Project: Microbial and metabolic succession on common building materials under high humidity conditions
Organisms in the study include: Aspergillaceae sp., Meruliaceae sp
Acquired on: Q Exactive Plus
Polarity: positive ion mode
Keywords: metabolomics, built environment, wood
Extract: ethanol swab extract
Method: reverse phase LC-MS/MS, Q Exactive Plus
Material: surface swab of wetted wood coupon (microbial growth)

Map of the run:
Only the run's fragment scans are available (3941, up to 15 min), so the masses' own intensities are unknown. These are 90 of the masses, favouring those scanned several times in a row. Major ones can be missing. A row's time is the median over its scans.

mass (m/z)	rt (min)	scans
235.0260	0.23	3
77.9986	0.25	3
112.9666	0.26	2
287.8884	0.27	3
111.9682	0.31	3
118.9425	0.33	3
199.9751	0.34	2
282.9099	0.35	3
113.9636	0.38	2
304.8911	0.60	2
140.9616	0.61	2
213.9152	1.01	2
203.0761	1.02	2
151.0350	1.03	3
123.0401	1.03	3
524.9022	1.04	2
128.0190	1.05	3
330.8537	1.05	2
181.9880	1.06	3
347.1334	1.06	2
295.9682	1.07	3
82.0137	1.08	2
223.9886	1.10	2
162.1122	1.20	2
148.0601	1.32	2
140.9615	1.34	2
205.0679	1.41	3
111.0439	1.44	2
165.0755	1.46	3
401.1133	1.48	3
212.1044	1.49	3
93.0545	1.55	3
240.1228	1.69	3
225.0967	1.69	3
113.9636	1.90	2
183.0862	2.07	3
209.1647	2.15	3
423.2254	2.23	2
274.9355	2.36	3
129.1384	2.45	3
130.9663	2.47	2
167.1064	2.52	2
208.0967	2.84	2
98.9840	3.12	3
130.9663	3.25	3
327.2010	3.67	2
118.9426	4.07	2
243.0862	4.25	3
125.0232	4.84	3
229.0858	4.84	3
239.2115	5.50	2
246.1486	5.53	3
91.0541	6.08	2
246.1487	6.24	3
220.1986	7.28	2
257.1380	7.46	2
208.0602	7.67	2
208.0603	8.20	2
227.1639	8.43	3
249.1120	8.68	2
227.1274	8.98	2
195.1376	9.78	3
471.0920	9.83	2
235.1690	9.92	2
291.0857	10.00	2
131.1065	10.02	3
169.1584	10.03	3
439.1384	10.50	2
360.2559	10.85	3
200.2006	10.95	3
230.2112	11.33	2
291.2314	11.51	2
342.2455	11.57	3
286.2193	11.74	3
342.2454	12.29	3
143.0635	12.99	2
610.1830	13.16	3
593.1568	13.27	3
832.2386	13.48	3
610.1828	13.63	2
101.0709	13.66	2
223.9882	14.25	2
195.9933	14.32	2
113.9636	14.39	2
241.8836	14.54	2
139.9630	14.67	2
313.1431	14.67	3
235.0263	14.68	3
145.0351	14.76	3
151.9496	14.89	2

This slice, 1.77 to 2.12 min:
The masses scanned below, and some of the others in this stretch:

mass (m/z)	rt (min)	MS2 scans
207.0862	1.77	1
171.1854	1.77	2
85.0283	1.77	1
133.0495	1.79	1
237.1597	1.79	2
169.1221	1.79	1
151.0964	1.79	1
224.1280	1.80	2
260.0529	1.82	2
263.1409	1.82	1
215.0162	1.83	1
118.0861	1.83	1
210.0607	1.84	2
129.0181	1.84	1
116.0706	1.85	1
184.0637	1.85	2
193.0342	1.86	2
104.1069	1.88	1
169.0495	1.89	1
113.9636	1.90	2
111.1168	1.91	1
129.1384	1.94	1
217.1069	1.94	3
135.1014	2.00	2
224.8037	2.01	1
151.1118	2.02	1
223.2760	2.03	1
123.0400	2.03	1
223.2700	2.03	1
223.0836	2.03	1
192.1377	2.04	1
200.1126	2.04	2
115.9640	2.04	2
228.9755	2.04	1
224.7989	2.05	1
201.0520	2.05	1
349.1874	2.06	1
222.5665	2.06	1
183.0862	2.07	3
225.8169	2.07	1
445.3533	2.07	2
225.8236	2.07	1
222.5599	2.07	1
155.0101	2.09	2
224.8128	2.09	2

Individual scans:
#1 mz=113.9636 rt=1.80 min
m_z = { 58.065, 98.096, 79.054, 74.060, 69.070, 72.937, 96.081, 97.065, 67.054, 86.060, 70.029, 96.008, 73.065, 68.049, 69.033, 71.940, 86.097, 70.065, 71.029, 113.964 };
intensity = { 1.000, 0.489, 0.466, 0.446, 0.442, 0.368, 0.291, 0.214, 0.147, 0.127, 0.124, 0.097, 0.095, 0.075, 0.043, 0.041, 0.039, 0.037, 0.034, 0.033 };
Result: Formula: undetermined. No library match.

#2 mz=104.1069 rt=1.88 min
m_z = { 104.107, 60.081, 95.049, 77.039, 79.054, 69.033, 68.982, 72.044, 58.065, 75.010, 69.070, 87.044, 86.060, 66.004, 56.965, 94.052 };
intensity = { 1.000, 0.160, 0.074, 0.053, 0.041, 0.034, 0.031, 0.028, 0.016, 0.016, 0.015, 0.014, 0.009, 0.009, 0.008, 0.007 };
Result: Ion C5H14NO+, likely [M]+ of C5H14NO; structure open.

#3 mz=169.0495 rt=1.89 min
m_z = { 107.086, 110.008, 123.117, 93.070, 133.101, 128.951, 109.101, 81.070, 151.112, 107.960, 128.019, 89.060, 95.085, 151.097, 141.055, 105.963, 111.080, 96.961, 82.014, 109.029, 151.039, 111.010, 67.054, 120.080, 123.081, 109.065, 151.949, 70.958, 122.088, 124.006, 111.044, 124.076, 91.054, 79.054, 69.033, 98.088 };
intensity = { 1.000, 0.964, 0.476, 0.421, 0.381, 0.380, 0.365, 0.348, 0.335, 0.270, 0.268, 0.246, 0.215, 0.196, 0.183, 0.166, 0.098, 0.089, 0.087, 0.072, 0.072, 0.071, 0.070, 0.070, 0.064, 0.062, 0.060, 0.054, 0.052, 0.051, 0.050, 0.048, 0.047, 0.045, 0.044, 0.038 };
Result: Ion C8H9O4+, likely [M+H]+ of C8H8O4; structure open. Much of the strong signal is not assigned to this ion.

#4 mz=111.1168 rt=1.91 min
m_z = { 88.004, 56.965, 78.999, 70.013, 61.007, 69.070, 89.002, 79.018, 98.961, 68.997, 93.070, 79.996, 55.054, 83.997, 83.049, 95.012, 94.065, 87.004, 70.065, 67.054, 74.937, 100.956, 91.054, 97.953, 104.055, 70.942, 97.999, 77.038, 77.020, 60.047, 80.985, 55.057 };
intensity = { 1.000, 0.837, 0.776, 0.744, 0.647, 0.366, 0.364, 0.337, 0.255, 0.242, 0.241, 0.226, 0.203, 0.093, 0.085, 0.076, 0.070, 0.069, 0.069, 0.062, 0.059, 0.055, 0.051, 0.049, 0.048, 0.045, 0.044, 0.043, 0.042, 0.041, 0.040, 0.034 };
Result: Ion formula probably C8H15+. This scan alone may not settle the call. Much of the strong signal is not assigned to this ion.

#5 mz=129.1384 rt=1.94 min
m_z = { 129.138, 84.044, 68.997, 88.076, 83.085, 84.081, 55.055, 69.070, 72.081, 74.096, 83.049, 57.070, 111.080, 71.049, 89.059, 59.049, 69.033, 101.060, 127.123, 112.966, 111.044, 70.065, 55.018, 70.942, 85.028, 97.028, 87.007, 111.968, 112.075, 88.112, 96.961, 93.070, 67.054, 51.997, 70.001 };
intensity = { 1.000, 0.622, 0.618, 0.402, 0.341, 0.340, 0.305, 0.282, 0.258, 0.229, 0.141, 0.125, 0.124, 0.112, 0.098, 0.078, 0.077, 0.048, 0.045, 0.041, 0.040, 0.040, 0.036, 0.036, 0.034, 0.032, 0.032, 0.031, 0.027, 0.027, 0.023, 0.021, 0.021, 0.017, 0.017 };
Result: Ion formula probably C7H17N2+.

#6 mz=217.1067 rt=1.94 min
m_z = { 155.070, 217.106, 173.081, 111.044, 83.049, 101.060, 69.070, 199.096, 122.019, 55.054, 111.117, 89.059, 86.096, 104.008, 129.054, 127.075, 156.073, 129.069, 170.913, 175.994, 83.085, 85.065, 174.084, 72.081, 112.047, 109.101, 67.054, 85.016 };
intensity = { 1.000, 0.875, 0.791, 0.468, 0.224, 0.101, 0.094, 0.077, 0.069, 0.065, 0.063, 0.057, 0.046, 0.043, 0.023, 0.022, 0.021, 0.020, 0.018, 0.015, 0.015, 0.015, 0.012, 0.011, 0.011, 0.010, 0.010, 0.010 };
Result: [M+H]+ of C10H16O5; best candidate, uncertain: Lactone G (AA-DEG), O=C1CCCCC(=O)OCCOCCO1. Confidence 0.61.
Candidates for C10H16O5 [M+H]+, with the chance of each:
  Lactone G (AA-DEG), O=C1CCCCC(=O)OCCOCCO1, p=61%
  not listed, p=39%
Peak formulas, by exact mass:
  55.054 = C4H7+
  69.070 = C5H9+
  83.049 = C5H7O+
  89.059 = C4H9O2+
  101.060 = C5H9O2+
  111.044 = C6H7O2+
  111.117 = C8H15+
  155.070 = C8H11O3+ (C2H6O2 lost)
  173.081 = C8H13O4+ (C2H4O lost)
  199.096 = C10H15O4+ (H2O lost)
  217.106 = precursor

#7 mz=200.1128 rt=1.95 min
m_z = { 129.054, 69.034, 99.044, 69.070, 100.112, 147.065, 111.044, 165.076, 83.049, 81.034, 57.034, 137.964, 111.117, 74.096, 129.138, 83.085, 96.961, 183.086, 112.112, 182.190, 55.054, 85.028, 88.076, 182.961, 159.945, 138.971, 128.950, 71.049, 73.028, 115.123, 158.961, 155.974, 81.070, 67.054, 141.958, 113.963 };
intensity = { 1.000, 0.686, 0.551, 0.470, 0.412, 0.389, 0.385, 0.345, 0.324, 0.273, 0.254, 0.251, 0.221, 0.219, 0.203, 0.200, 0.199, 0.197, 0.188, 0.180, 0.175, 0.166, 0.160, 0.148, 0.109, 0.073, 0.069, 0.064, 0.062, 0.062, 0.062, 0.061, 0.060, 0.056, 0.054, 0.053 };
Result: The ion is C6H18NO6+. Confidence 0.98.
Peak formulas, by exact mass:
  55.054 = C4H7+
  57.034 = C3H5O+
  67.054 = C5H7+
  69.034 = C4H5O+
  69.070 = C5H9+
  71.049 = C4H7O+
  73.028 = C3H5O2+
  81.034 = C5H5O+
  83.049 = C5H7O+
  85.028 = C4H5O2+
  99.044 = C5H7O2+
  111.044 = C6H7O2+
  129.054 = C6H9O3+
  147.065 = C6H11O4+ (2 H2O + NH3 lost)
  165.076 = C6H13O5+ (H2O + NH3 lost)
  183.086 = C6H15O6+ (NH3 lost)

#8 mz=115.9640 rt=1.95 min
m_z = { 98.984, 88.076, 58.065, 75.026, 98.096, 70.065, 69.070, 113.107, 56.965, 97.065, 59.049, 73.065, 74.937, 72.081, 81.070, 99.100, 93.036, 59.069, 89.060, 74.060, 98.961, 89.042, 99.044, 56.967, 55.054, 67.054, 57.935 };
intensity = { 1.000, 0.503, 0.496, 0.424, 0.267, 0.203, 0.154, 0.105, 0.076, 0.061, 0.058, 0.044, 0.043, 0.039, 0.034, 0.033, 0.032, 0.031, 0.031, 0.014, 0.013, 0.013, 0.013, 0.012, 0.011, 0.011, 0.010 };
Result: Formula: undetermined. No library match.

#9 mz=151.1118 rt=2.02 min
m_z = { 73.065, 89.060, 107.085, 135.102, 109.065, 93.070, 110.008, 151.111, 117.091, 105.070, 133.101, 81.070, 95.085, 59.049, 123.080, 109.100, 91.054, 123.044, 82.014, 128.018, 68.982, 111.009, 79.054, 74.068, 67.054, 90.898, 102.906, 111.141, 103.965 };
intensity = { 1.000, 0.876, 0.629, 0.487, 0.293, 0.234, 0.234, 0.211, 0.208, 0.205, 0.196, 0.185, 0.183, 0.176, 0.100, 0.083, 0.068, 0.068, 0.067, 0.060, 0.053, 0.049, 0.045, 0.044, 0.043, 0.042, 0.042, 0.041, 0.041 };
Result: The ion is C10H15O+. Confidence 1.00.
Peak formulas, by exact mass:
  59.049 = C3H7O+ (C7H8 lost)
  67.054 = C5H7+ (C5H8O lost)
  73.065 = C4H9O+ (C6H6 lost)
  79.054 = C6H7+ (C4H8O lost)
  81.070 = C6H9+ (C4H6O lost)
  91.054 = C7H7+ (C3H8O lost)
  93.070 = C7H9+ (C3H6O lost)
  95.085 = C7H11+ (C3H4O lost)
  105.070 = C8H9+ (C2H6O lost)
  107.085 = C8H11+ (C2H4O lost)
  109.065 = C7H9O+ (C3H6 lost)
  109.100 = C8H13+ (C2H2O lost)
  123.080 = C8H11O+ (C2H4 lost)
  133.101 = C10H13+ (H2O lost)
  151.111 = precursor

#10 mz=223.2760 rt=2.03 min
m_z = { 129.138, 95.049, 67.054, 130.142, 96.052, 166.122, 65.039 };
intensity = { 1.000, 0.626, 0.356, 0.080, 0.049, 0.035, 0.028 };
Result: Formula: undetermined. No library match.

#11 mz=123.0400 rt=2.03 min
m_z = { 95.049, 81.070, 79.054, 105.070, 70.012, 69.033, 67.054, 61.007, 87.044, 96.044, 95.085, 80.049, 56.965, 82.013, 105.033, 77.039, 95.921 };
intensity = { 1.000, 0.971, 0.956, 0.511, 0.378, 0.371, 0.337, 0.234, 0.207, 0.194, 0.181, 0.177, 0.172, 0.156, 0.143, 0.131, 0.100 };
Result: Fragments with one fitting formula: 87.044 C4H7O2+, 69.033 C4H5O+, 67.054 C5H7+. Formula: undetermined. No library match.

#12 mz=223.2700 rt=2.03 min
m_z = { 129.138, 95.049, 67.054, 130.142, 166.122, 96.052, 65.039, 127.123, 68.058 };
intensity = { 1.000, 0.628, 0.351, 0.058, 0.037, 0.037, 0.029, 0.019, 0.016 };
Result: Formula: undetermined. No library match.

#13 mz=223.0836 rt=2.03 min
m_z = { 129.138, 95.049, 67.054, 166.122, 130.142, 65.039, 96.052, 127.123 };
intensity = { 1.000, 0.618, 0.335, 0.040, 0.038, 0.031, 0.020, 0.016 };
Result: Fragments with one fitting formula: 95.049 C6H7O+, 67.054 C5H7+. Formula: undetermined. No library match.

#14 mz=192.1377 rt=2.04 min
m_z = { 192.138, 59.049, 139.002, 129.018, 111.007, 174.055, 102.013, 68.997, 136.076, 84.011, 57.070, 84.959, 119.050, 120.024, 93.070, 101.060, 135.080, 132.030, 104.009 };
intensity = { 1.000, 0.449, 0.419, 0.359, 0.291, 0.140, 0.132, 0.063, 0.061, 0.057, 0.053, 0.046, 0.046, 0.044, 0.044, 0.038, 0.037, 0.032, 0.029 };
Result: Precursor loses C4H8 to 136.076. Fragments with one fitting formula: 136.076 C8H10NO+, 135.080 C9H11O+, 93.070 C7H9+, 59.049 C3H7O+, 57.070 C4H9+. Formula: undetermined. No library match.

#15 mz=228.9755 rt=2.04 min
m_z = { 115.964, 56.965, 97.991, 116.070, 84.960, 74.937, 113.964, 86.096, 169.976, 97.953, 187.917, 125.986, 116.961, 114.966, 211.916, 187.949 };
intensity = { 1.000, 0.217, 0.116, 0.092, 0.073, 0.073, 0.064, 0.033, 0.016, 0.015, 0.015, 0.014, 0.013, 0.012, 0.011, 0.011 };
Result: Reads as inorganic or metal-containing ion. Confidence 0.80.

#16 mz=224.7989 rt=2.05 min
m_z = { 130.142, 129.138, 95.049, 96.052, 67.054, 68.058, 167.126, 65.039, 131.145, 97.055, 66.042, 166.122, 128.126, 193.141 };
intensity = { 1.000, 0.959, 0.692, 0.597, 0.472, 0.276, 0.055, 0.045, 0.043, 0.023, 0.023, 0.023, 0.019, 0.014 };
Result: Formula: undetermined. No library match.

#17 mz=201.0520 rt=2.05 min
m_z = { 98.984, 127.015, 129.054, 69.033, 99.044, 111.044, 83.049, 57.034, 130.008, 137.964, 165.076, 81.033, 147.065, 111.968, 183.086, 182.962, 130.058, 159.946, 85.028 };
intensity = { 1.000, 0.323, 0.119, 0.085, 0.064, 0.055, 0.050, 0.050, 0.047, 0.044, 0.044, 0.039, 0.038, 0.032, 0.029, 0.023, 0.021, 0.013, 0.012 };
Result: Ion C5H14O6P+, likely [M+H]+ of C5H13O6P; structure open. Confidence 0.92.
Candidates for C5H13O6P [M+H]+, with the chance of each:
  1,3-dihydroxypropan-2-yl ethyl hydrogen phosphate, CCOP(=O)(O)OC(CO)CO, p=30%
  2,3-dihydroxypropyl ethyl hydrogen phosphate, CCOP(=O)(O)OCC(O)CO, p=21%
  not listed, p=49%
Peak formulas, by exact mass:
  57.034 = C3H5O+
  69.033 = C4H5O+
  83.049 = C5H7O+
  98.984 = H4O4P+
  99.044 = C5H7O2+
  127.015 = C2H8O4P+ (C3H6O2 lost)

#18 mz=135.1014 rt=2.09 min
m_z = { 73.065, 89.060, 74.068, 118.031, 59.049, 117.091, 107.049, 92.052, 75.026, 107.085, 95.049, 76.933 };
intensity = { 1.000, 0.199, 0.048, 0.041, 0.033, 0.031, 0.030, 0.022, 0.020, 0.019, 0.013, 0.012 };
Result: Likely 2-(2-Ethoxyethoxy)ethanol, CCOCCOCCO (C6H14O3, [M+H]+). Confidence 0.80. Class: Organooxygen compounds.
Candidates for C6H14O3 [M+H]+, with the chance of each:
  2-(2-Ethoxyethoxy)ethanol, CCOCCOCCO, p=80%
  not listed, p=20%
Peak formulas, by exact mass:
  73.065 = C4H9O+ (*CCOCC)
  89.060 = C4H9O2+ (C2H6O lost)

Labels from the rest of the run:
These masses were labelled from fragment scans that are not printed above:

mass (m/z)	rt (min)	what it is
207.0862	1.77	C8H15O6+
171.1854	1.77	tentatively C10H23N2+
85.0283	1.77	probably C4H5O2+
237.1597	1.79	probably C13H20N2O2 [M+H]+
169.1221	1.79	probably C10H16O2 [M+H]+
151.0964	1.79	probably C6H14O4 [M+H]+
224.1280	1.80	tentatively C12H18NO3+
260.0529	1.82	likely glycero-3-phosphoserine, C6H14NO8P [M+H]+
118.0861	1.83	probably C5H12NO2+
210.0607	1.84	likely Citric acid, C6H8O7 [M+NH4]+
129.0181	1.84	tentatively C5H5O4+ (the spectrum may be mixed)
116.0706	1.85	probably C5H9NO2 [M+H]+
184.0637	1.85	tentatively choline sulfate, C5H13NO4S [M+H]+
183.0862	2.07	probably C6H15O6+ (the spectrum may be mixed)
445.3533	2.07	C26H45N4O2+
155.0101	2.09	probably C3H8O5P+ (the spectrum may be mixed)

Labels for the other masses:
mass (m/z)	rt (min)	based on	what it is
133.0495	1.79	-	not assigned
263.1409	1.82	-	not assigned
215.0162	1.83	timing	probably [M+Na]+ of the molecule that gives 210.0607 (likely Citric acid)
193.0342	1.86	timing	probably [M+H]+ of the molecule that gives 210.0607 (likely Citric acid)
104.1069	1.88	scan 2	probably C5H14NO [M]+
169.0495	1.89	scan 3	probably C8H8O4 [M+H]+ (the spectrum may be mixed)
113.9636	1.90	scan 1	not assigned
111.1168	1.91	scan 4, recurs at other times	tentatively C8H15+ (the spectrum may be mixed) (perhaps background, or a peak's tail)
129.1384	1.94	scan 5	tentatively C7H17N2+
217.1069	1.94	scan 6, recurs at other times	tentatively Lactone G (AA-DEG), C10H16O5 [M+H]+, usually a lab contaminant (perhaps background, or a peak's tail)
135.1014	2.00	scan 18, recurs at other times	likely 2-(2-Ethoxyethoxy)ethanol, C6H14O3 [M+H]+, usually a lab contaminant (perhaps background, or a peak's tail)
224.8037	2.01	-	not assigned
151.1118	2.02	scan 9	C10H15O+
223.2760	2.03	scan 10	not assigned
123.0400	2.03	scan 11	not assigned
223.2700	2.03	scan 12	not assigned
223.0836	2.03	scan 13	not assigned
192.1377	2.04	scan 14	not assigned
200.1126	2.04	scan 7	C6H18NO6+
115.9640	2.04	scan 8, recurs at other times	not assigned (perhaps background, or a peak's tail)
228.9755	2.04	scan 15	probably an inorganic or metal-containing ion
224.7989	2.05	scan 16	not assigned
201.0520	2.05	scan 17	probably C5H13O6P [M+H]+
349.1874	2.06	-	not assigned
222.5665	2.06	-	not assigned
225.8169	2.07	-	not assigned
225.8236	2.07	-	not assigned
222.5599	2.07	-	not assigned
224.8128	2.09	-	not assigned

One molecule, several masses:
- At 1.84 min, 3 masses probably come from one molecule, likely Citric acid (C6H8O7): 210.0607 [M+NH4]+, 193.0342 [M+H]+ and 215.0162 [M+Na]+.